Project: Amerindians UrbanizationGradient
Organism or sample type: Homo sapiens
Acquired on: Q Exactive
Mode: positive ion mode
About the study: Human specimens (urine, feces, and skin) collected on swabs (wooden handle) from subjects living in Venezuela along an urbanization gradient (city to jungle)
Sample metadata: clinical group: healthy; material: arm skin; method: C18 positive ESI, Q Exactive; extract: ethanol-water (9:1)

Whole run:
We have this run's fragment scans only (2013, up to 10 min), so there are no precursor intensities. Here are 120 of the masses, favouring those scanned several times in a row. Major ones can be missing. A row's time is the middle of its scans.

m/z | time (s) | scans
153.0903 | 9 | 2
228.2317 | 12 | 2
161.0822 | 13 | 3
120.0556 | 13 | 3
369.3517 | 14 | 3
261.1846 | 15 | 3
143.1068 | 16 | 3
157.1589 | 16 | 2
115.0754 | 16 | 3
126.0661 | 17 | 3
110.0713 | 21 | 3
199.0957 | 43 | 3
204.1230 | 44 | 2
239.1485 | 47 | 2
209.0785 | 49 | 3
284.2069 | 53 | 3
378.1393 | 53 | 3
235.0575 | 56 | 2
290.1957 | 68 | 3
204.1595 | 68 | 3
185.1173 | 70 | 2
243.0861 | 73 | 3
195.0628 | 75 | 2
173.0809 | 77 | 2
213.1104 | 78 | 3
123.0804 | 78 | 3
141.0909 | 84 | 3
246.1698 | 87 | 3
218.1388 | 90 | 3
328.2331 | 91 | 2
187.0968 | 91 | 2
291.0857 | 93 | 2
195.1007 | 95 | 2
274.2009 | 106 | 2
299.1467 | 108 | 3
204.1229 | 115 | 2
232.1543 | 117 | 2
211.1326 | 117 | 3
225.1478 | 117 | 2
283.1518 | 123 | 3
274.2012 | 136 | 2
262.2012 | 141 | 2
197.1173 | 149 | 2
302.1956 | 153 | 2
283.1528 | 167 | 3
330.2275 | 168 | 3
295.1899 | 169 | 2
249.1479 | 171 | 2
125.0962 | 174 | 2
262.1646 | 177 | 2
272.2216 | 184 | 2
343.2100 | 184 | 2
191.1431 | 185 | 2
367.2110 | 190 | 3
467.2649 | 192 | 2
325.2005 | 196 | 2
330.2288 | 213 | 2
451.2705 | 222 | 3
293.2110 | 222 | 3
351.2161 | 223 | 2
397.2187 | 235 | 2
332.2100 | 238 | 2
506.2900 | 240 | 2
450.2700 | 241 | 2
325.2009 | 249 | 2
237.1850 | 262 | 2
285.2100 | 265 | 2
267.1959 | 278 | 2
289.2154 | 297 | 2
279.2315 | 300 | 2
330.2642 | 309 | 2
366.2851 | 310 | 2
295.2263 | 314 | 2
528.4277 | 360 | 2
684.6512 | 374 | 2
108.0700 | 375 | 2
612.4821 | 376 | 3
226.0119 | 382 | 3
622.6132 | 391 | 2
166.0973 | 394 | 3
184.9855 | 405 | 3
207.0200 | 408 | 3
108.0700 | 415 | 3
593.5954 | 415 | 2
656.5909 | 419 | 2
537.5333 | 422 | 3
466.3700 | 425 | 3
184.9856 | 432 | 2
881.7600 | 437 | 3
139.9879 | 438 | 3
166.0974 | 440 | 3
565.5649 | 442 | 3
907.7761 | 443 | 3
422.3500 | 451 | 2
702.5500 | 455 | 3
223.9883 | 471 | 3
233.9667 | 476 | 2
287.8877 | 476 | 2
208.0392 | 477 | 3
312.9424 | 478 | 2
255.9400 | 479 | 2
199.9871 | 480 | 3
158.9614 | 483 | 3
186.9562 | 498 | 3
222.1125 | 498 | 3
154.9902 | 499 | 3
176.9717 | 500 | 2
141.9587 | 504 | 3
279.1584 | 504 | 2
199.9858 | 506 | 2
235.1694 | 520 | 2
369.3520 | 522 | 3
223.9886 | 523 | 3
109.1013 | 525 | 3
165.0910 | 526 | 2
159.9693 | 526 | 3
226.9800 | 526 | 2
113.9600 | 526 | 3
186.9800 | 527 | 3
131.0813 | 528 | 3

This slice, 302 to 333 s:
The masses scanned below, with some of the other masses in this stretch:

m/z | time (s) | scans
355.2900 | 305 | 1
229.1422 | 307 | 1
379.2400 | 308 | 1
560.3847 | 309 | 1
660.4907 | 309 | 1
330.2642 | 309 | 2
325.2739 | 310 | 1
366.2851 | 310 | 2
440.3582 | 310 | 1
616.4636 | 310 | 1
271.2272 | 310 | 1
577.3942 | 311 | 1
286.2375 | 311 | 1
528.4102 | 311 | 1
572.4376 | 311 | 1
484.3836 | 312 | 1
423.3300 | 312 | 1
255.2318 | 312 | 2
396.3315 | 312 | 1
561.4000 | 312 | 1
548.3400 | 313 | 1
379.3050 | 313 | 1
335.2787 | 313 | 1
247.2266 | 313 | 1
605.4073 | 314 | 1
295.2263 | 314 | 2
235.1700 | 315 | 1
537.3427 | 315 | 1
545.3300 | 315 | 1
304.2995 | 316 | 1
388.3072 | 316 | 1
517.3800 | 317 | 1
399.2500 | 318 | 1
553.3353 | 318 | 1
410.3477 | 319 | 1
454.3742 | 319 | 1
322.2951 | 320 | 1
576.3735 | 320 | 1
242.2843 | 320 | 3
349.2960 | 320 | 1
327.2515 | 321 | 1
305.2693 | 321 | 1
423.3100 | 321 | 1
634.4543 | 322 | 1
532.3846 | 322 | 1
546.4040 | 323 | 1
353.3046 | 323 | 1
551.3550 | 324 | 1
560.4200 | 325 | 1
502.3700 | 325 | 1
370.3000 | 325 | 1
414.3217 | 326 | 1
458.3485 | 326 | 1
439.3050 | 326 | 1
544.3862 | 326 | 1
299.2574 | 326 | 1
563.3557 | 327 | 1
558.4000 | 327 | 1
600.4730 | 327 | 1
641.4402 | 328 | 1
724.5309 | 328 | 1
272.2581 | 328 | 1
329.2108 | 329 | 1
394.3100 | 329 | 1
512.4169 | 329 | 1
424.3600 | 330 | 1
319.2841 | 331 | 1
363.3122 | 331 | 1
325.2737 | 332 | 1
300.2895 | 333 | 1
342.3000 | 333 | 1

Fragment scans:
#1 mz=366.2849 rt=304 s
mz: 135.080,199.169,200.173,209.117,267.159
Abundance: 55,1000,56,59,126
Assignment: Tentatively 2-[2-[2-(2-hydroxyethoxy)ethoxy]ethoxy]ethyl decanoate, CCCCCCCCCC(=O)OCCOCCOCCOCCO or a related isomer (C18H36O6, [M+NH4]+). Class: Fatty Acyls.
Fragment ions: 135.080: C9H11O+; 199.169: C12H23O2+
Ranked candidates for C18H36O6 [M+NH4]+: 2-[2-[2-(2-hydroxyethoxy)ethoxy]ethoxy]ethyl decanoate, CCCCCCCCCC(=O)OCCOCCOCCOCCO 0.35; something else 0.65

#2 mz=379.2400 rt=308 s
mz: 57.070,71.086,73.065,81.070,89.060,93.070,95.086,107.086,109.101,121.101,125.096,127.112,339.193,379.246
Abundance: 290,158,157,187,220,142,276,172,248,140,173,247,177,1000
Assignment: Low-mass fragments fit 109.101 C8H13+, 107.086 C8H11+, 95.086 C7H11+, 93.070 C7H9+, 89.060 C4H9O2+, 81.070 C6H9+, 73.065 C4H9O+, 71.086 C5H11+, 57.070 C4H9+. Often a marker: 89.060 (polyethylene glycol unit); isomers are possible.

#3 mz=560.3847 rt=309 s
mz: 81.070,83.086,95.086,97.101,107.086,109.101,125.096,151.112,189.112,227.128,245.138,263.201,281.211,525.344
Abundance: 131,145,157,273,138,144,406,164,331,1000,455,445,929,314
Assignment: Low-mass fragments fit 151.112 C10H15O+, 109.101 C8H13+, 107.086 C8H11+, 97.101 C7H13+, 95.086 C7H11+, 83.086 C6H11+, 81.070 C6H9+.

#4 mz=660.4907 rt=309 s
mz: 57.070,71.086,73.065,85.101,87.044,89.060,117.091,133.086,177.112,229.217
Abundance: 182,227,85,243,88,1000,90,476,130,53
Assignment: Tentatively CCCCCCCCCCOCCOCCOCCOCCOCCOCCOCCOCCOCCOCCOCCO or a related isomer (C32H66O12, [M+NH4]+). Class: Organooxygen compounds.
Fragment ions: 57.070: C4H9+; 71.086: C5H11+; 73.065: C4H9O+; 85.101: C6H13+; 87.044: C4H7O2+; 89.060: C4H9O2+; 117.091: C6H13O2+; 177.112: C8H17O4+; 229.217: C14H29O2+

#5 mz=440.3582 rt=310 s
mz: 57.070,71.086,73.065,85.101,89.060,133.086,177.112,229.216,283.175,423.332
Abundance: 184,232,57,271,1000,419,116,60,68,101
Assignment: Tentatively CCCCCCCCCCOCCOCCOCCOCCOCCOCCO or a related isomer (C22H46O7, [M+NH4]+). Class: Organooxygen compounds.
Fragment ions: 57.070: C4H9+; 71.086: C5H11+; 73.065: C4H9O+; 85.101: C6H13+; 89.060: C4H9O2+; 177.112: C8H17O4+; 229.216: C14H29O2+; 283.175: C12H27O7+; 423.332: C22H47O7+ loss of NH3

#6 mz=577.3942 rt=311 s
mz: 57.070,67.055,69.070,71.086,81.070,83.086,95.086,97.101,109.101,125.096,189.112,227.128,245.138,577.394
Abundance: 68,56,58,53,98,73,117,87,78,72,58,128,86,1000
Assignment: Ion C28H58NaO10+, likely [M+Na]+ of C28H58O10; structure open. Another ion of the same compound would help confirm this.
Fragment ions: 57.070: C4H9+; 67.055: C5H7+; 69.070: C5H9+; 71.086: C5H11+; 81.070: C6H9+; 83.086: C6H11+; 95.086: C7H11+; 97.101: C7H13+; 109.101: C8H13+; 189.112: C9H17O4+; 227.128: C12H19O4+; 245.138: C12H21O5+; 577.394: C28H58NaO10+ precursor

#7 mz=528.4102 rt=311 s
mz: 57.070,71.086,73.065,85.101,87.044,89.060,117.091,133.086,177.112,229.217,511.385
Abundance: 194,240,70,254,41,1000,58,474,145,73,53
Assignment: Likely CCCCCCCCCCOCCOCCOCCOCCOCCOCCOCCOCCO or a close isomer (C26H54O9, [M+NH4]+). Class: Organooxygen compounds.
Fragment ions: 57.070: C4H9+; 71.086: C5H11+; 73.065: C4H9O+; 85.101: C6H13+; 87.044: C4H7O2+; 89.060: C4H9O2+; 117.091: C6H13O2+; 177.112: C8H17O4+; 229.217: C14H29O2+; 511.385: C26H55O9+ loss of NH3

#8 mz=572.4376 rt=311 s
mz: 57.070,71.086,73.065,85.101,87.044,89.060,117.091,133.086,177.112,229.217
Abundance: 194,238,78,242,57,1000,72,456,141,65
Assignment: Comes out with scan 6, and the two masses fit one molecule, C28H58O10, as [M+Na]+ there and [M+NH4]+ here. Tentatively CCCCCCCCCCOCCOCCOCCOCCOCCOCCOCCOCCOCCO or a related isomer (C28H58O10, [M+NH4]+). Class: Organooxygen compounds.
Fragment ions: 57.070: C4H9+; 71.086: C5H11+; 73.065: C4H9O+; 85.101: C6H13+; 87.044: C4H7O2+; 89.060: C4H9O2+; 117.091: C6H13O2+; 177.112: C8H17O4+; 229.217: C14H29O2+

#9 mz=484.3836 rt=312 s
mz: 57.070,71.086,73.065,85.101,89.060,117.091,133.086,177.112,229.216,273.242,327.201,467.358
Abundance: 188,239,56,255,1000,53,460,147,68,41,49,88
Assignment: Tentatively CCCCCCCCCCOCCOCCOCCOCCOCCOCCOCCO or a related isomer (C24H50O8, [M+NH4]+). Class: Organooxygen compounds.
Fragment ions: 57.070: C4H9+; 71.086: C5H11+; 73.065: C4H9O+; 85.101: C6H13+; 89.060: C4H9O2+; 117.091: C6H13O2+; 177.112: C8H17O4+; 229.216: C14H29O2+; 327.201: C14H31O8+; 467.358: C24H51O8+ loss of NH3

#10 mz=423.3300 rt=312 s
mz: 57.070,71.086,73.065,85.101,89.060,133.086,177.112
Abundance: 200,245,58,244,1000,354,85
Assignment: Elutes with scan 5, and together they fit one molecule, C22H46O7, as [M+NH4]+ there and [M+H]+ here. Tentatively CCCCCCCCCCOCCOCCOCCOCCOCCOCCO or a related isomer (C22H46O7, [M+H]+). Class: Organooxygen compounds.
Fragment ions: 57.070: C4H9+; 71.086: C5H11+; 73.065: C4H9O+; 85.101: C6H13+; 89.060: C4H9O2+; 177.112: C8H17O4+

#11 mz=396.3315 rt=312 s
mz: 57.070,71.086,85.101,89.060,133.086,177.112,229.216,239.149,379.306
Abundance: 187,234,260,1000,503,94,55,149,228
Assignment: Tentatively 2-[2-[2-[2-(2-decoxyethoxy)ethoxy]ethoxy]ethoxy]ethanol, CCCCCCCCCCOCCOCCOCCOCCOCCO or a related isomer (C20H42O6, [M+NH4]+). Class: Organooxygen compounds.
Fragment ions: 57.070: C4H9+; 71.086: C5H11+; 85.101: C6H13+; 89.060: C4H9O2+; 177.112: C8H17O4+; 239.149: C10H23O6+; 379.306: C20H43O6+ loss of NH3

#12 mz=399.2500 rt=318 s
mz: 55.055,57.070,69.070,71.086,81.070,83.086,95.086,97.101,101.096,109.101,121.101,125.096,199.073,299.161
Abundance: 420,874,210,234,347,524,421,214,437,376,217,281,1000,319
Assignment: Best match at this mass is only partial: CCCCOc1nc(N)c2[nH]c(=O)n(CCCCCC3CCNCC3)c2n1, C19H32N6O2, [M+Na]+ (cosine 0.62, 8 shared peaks). Low-mass fragments fit 109.101 C8H13+, 97.101 C7H13+, 95.086 C7H11+, 83.086 C6H11+, 81.070 C6H9+, 71.086 C5H11+, 69.070 C5H9+, 57.070 C4H9+, 55.055 C4H7+.

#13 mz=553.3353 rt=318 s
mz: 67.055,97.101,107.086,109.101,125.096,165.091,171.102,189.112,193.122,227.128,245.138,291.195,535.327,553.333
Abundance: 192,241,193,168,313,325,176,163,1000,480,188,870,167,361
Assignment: Best ion formula, uncertain: C28H50NaO9+.
Fragment ions: 67.055: C5H7+; 97.101: C7H13+; 107.086: C8H11+; 109.101: C8H13+; 165.091: C10H13O2+; 171.102: C9H15O3+; 189.112: C9H17O4+; 193.122: C12H17O2+; 227.128: C12H19O4+; 245.138: C12H21O5+; 291.195: C18H27O3+; 535.327: C28H48NaO8+ loss of H2O; 553.333: C28H50NaO9+ precursor

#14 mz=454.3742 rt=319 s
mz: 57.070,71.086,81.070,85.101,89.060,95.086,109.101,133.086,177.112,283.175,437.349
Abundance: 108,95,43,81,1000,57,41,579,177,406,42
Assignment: Tentatively CCCCCCCCCCCOCCOCCOCCOCCOCCOCCO or a related isomer (C23H48O7, [M+NH4]+). Class: Organooxygen compounds.
Fragment ions: 57.070: C4H9+; 71.086: C5H11+; 81.070: C6H9+; 85.101: C6H13+; 89.060: C4H9O2+; 95.086: C7H11+; 109.101: C8H13+; 177.112: C8H17O4+; 283.175: C12H27O7+; 437.349: C23H49O7+ loss of NH3

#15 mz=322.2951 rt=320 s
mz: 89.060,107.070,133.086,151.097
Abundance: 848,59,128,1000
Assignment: Tentatively 2-[2-(2-undecoxyethoxy)ethoxy]ethanol, CCCCCCCCCCCOCCOCCOCCO or a related isomer (C17H36O4, [M+NH4]+). Class: Organooxygen compounds.
Fragment ions: 107.070: C4H11O3+; 151.097: C6H15O4+

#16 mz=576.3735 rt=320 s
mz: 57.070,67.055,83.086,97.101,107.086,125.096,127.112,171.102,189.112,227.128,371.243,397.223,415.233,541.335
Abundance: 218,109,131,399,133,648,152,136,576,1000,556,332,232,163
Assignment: Best ion formula, uncertain: C29H54NO10+.
Fragment ions: 57.070: C4H9+; 67.055: C5H7+; 83.086: C6H11+; 97.101: C7H13+; 107.086: C8H11+; 127.112: C8H15O+; 171.102: C9H15O3+; 189.112: C9H17O4+; 227.128: C12H19O4+; 371.243: C20H35O6+; 415.233: C21H35O8+; 541.335: C29H49O9+ loss of H2O + NH3

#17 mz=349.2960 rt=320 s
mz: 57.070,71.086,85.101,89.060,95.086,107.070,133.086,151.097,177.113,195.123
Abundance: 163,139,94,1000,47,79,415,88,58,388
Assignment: Tentatively 2-[2-[2-(2-undecoxyethoxy)ethoxy]ethoxy]ethanol, CCCCCCCCCCCOCCOCCOCCOCCO or a related isomer (C19H40O5, [M+H]+). Class: Organooxygen compounds.
Fragment ions: 57.070: C4H9+; 71.086: C5H11+; 85.101: C6H13+; 95.086: C7H11+; 107.070: C4H11O3+; 151.097: C6H15O4+; 195.123: C8H19O5+

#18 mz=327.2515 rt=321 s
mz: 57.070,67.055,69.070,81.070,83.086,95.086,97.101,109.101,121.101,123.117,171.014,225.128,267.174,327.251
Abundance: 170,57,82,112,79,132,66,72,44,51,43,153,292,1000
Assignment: Appears at about the same time as scan 15, and the two masses fit one molecule, C17H36O4, as [M+NH4]+ there and [M+Na]+ here. Without that clue: Low-mass fragments fit 123.117 C9H15+, 109.101 C8H13+, 97.101 C7H13+, 95.086 C7H11+, 83.086 C6H11+, 81.070 C6H9+, 69.070 C5H9+, 67.055 C5H7+, 57.070 C4H9+.

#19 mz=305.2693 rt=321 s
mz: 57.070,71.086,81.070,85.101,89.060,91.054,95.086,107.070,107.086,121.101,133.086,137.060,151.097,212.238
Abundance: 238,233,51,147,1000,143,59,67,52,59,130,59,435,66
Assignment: Elutes with scan 15, and together they fit one molecule, C17H36O4, as [M+NH4]+ there and [M+H]+ here. Tentatively 2-[2-(2-undecoxyethoxy)ethoxy]ethanol, CCCCCCCCCCCOCCOCCOCCO or a related isomer (C17H36O4, [M+H]+). Class: Organooxygen compounds.
Fragment ions: 57.070: C4H9+; 71.086: C5H11+; 81.070: C6H9+; 85.101: C6H13+; 91.054: C7H7+; 95.086: C7H11+; 107.070: C4H11O3+; 107.086: C8H11+; 151.097: C6H15O4+

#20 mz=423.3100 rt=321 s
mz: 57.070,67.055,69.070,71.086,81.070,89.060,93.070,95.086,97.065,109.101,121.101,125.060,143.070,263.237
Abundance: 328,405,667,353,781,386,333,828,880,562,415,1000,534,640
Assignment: Ion C25H43O5+, likely [M+H]+ of C25H42O5; structure open.
Fragment ions: 57.070: C4H9+; 67.055: C5H7+; 69.070: C5H9+; 71.086: C5H11+; 81.070: C6H9+; 93.070: C7H9+; 95.086: C7H11+; 97.065: C6H9O+; 109.101: C8H13+; 125.060: C7H9O2+; 143.070: C7H11O3+; 263.237: C18H31O+

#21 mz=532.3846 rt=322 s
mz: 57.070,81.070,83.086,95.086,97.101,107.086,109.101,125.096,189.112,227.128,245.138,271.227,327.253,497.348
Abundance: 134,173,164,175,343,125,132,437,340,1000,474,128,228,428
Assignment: Best ion formula, uncertain: C28H54NO8+.
Fragment ions: 57.070: C4H9+; 81.070: C6H9+; 83.086: C6H11+; 95.086: C7H11+; 97.101: C7H13+; 107.086: C8H11+; 109.101: C8H13+; 189.112: C9H17O4+; 227.128: C12H19O4+; 245.138: C12H21O5+; 271.227: C16H31O3+; 327.253: C19H35O4+; 497.348: C28H49O7+ loss of H2O + NH3

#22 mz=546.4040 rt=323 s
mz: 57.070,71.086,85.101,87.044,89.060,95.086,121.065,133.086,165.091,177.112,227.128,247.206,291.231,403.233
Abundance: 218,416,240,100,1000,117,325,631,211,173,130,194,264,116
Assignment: Low-mass fragments fit 95.086 C7H11+, 89.060 C4H9O2+, 87.044 C4H7O2+, 85.101 C6H13+, 71.086 C5H11+, 57.070 C4H9+. Often a marker: 89.060 (polyethylene glycol unit); isomers are possible.

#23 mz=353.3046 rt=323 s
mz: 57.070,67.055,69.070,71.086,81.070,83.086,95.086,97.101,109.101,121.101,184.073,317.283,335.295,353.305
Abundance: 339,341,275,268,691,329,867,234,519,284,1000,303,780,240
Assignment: Mass differences fit H2O to 335.295, 2 H2O to 317.283. Low-mass fragments fit 109.101 C8H13+, 97.101 C7H13+, 95.086 C7H11+, 83.086 C6H11+, 81.070 C6H9+, 71.086 C5H11+, 69.070 C5H9+, 67.055 C5H7+, 57.070 C4H9+.

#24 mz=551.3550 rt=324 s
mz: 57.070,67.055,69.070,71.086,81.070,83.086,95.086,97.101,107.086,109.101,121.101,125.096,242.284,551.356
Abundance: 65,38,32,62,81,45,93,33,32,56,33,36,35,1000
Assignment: Best ion formula, uncertain: C29H52NaO8+. Another ion of the same compound would help confirm this.
Fragment ions: 57.070: C4H9+; 67.055: C5H7+; 69.070: C5H9+; 71.086: C5H11+; 81.070: C6H9+; 83.086: C6H11+; 95.086: C7H11+; 97.101: C7H13+; 107.086: C8H11+; 109.101: C8H13+; 551.356: C29H52NaO8+ precursor

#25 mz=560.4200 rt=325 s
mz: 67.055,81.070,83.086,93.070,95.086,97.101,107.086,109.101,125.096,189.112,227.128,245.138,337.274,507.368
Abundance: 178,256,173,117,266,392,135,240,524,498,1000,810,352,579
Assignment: Best ion formula, uncertain: C30H58NO8+.
Fragment ions: 67.055: C5H7+; 81.070: C6H9+; 83.086: C6H11+; 93.070: C7H9+; 95.086: C7H11+; 97.101: C7H13+; 107.086: C8H11+; 109.101: C8H13+; 189.112: C9H17O4+; 227.128: C12H19O4+; 245.138: C12H21O5+; 337.274: C21H37O3+; 507.368: C30H51O6+ loss of 2 H2O + NH3

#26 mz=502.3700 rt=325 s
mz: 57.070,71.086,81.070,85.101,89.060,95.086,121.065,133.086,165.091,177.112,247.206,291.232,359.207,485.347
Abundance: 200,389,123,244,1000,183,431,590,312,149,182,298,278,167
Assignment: Ion C27H52NO7+, likely [M+NH4]+ of C27H48O7; structure open. Class: Benzene and substituted derivatives.
Fragment ions: 57.070: C4H9+; 71.086: C5H11+; 81.070: C6H9+; 85.101: C6H13+; 95.086: C7H11+; 121.065: C8H9O+; 165.091: C10H13O2+; 247.206: C17H27O+; 359.207: C18H31O7+; 485.347: C27H49O7+ loss of NH3
Ranked candidates for C27H48O7 [M+NH4]+: CCCCCCC(C)(C)c1ccc(OCCOCCOCCOCCOCCOCCO)cc1 0.21; CCCCCCCCCc1ccc(OCCOCCOCCOCCOCCOCCO)cc1 0.14; something else 0.65

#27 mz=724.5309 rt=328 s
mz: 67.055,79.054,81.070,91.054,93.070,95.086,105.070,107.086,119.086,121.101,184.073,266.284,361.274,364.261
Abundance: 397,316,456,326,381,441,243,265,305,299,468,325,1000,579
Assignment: Ion formula C41H75NO7P+; adduct and structure open. Class: Glycerophospholipids.
Fragment ions: 67.055: C5H7+; 79.054: C6H7+; 81.070: C6H9+; 91.054: C7H7+; 93.070: C7H9+; 95.086: C7H11+; 105.070: C8H9+; 107.086: C8H11+; 119.086: C9H11+; 184.073: C5H15NO4P+; 266.284: C18H36N+; 361.274: C23H37O3+; 364.261: C18H39NO4P+

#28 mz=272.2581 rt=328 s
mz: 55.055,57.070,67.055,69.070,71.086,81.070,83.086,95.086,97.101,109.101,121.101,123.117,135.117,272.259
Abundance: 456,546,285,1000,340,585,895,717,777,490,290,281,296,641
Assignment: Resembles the [M+H]+ spectrum of FA 16:1 (m/z 255.2319); the precursor differs by +H3N. Ion formula C16H34NO2+. Likely change: ammonia added, most simply the ammonium adduct of the same compound. The formula is firmer than the structure.
Fragment ions: 55.055: C4H7+; 57.070: C4H9+; 67.055: C5H7+; 69.070: C5H9+; 71.086: C5H11+; 81.070: C6H9+; 83.086: C6H11+; 95.086: C7H11+; 97.101: C7H13+; 109.101: C8H13+; 123.117: C9H15+; 135.117: C10H15+; 272.259: C16H34NO2+ precursor

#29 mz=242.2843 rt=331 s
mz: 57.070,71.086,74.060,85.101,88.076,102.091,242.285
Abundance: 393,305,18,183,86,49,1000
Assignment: Ion formula C16H36N+; adduct and structure open. Class: Organonitrogen compounds.
Fragment ions: 57.070: C4H9+; 71.086: C5H11+; 85.101: C6H13+; 242.285: C16H36N+ precursor

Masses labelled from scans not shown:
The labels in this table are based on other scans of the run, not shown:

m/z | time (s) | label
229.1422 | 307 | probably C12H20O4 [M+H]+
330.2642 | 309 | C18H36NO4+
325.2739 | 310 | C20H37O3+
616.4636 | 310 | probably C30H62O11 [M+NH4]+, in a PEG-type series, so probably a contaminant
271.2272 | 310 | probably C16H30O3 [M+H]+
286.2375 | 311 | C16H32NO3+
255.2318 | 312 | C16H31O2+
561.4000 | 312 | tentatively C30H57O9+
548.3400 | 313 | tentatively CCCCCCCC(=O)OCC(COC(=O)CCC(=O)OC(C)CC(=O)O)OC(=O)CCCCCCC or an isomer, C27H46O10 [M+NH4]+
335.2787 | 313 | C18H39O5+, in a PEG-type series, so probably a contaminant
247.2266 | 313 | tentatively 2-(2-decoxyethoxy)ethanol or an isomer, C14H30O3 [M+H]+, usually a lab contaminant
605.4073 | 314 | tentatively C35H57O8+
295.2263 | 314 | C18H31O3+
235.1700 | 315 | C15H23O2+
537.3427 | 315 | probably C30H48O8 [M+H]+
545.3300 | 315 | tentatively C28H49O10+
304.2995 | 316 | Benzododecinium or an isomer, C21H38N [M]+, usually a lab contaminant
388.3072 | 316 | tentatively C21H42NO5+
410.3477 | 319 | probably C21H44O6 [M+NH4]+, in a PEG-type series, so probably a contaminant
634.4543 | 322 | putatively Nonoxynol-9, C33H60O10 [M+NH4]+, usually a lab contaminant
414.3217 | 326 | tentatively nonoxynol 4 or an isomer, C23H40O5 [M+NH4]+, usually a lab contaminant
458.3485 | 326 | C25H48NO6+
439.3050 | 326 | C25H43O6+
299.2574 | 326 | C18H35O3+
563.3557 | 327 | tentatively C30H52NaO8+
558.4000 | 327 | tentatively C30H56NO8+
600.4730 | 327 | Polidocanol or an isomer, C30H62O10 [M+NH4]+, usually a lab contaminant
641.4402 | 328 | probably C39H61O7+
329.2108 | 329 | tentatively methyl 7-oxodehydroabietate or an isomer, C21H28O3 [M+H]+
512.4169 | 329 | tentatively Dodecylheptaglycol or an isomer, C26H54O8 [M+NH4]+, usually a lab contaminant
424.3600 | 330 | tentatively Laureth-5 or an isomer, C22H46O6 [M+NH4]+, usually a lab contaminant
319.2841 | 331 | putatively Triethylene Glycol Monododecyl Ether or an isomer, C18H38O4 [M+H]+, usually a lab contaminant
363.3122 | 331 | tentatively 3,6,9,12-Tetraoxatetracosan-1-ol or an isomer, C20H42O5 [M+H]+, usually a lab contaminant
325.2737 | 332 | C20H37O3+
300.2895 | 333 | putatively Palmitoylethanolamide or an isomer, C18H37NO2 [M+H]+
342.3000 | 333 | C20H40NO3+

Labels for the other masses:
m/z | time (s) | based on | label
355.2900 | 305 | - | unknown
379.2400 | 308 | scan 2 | unknown
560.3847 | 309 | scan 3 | unknown
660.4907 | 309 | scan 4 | tentatively CCCCCCCCCCOCCOCCOCCOCCOCCOCCOCCOCCOCCOCCOCCO or an isomer, C32H66O12 [M+NH4]+, usually a lab contaminant
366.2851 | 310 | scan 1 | tentatively 2-[2-[2-(2-hydroxyethoxy)ethoxy]ethoxy]ethyl decanoate or an isomer, C18H36O6 [M+NH4]+, usually a lab contaminant
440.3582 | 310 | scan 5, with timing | probably [M+NH4]+ of the molecule that gives 423.3300 (tentatively CCCCCCCCCCOCCOCCOCCOCCOCCOCCO or an isomer), usually a lab contaminant
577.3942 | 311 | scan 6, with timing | probably [M+Na]+ of the molecule that gives 572.4376 (tentatively CCCCCCCCCCOCCOCCOCCOCCOCCOCCOCCOCCOCCO or an isomer), usually a lab contaminant
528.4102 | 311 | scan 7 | likely CCCCCCCCCCOCCOCCOCCOCCOCCOCCOCCOCCO or an isomer, C26H54O9 [M+NH4]+, usually a lab contaminant
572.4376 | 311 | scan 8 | tentatively CCCCCCCCCCOCCOCCOCCOCCOCCOCCOCCOCCOCCO or an isomer, C28H58O10 [M+NH4]+, usually a lab contaminant
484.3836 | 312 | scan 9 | tentatively CCCCCCCCCCOCCOCCOCCOCCOCCOCCOCCO or an isomer, C24H50O8 [M+NH4]+, usually a lab contaminant
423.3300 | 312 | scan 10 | tentatively CCCCCCCCCCOCCOCCOCCOCCOCCOCCO or an isomer, C22H46O7 [M+H]+, usually a lab contaminant
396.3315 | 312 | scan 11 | tentatively 2-[2-[2-[2-(2-decoxyethoxy)ethoxy]ethoxy]ethoxy]ethanol or an isomer, C20H42O6 [M+NH4]+, usually a lab contaminant
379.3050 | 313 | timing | probably [M+H]+ of the molecule that gives 396.3315 (C20H42O6), usually a lab contaminant
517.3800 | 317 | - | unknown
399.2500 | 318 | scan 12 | unknown
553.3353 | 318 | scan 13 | tentatively C28H50NaO9+
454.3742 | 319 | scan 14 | tentatively CCCCCCCCCCCOCCOCCOCCOCCOCCOCCO or an isomer, C23H48O7 [M+NH4]+, usually a lab contaminant
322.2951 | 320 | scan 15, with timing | probably [M+NH4]+ of the molecule that gives 305.2693 (tentatively 2-[2-(2-undecoxyethoxy)ethoxy]ethanol or an isomer), usually a lab contaminant
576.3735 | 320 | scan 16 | tentatively C29H54NO10+
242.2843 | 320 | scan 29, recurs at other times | C16H36N+ (perhaps background, or a peak's tail)
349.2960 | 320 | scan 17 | tentatively 2-[2-[2-(2-undecoxyethoxy)ethoxy]ethoxy]ethanol or an isomer, C19H40O5 [M+H]+, usually a lab contaminant
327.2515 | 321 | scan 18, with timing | probably [M+Na]+ of the molecule that gives 305.2693 (tentatively 2-[2-(2-undecoxyethoxy)ethoxy]ethanol or an isomer), usually a lab contaminant
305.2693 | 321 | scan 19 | tentatively 2-[2-(2-undecoxyethoxy)ethoxy]ethanol or an isomer, C17H36O4 [M+H]+, usually a lab contaminant
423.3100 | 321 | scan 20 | probably C25H42O5 [M+H]+
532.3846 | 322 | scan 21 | tentatively C28H54NO8+
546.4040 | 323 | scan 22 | unknown
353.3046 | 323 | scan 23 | unknown
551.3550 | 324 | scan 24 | tentatively C29H52NaO8+
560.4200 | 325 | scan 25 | tentatively C30H58NO8+
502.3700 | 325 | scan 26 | probably C27H48O7 [M+NH4]+
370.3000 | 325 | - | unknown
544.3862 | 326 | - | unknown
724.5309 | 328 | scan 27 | C41H75NO7P+
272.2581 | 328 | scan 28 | C16H34NO2+
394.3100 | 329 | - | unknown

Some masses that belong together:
- At 311 s, 2 masses probably come from one molecule, tentatively CCCCCCCCCCOCCOCCOCCOCCOCCOCCOCCOCCOCCO or an isomer (C28H58O10), usually a lab contaminant: 572.4376 [M+NH4]+ and 577.3942 [M+Na]+.
- At 312 s, 2 masses probably come from one molecule, tentatively CCCCCCCCCCOCCOCCOCCOCCOCCOCCO or an isomer (C22H46O7), usually a lab contaminant: 423.3300 [M+H]+ and 440.3582 [M+NH4]+.
- At 312 s, 2 masses probably come from one molecule, tentatively 2-[2-[2-[2-(2-decoxyethoxy)ethoxy]ethoxy]ethoxy]ethanol or an isomer (C20H42O6), usually a lab contaminant: 396.3315 [M+NH4]+ and 379.3050 [M+H]+.
- At 321 s, 3 masses probably come from one molecule, tentatively 2-[2-(2-undecoxyethoxy)ethoxy]ethanol or an isomer (C17H36O4), usually a lab contaminant: 305.2693 [M+H]+, 327.2515 [M+Na]+ and 322.2951 [M+NH4]+.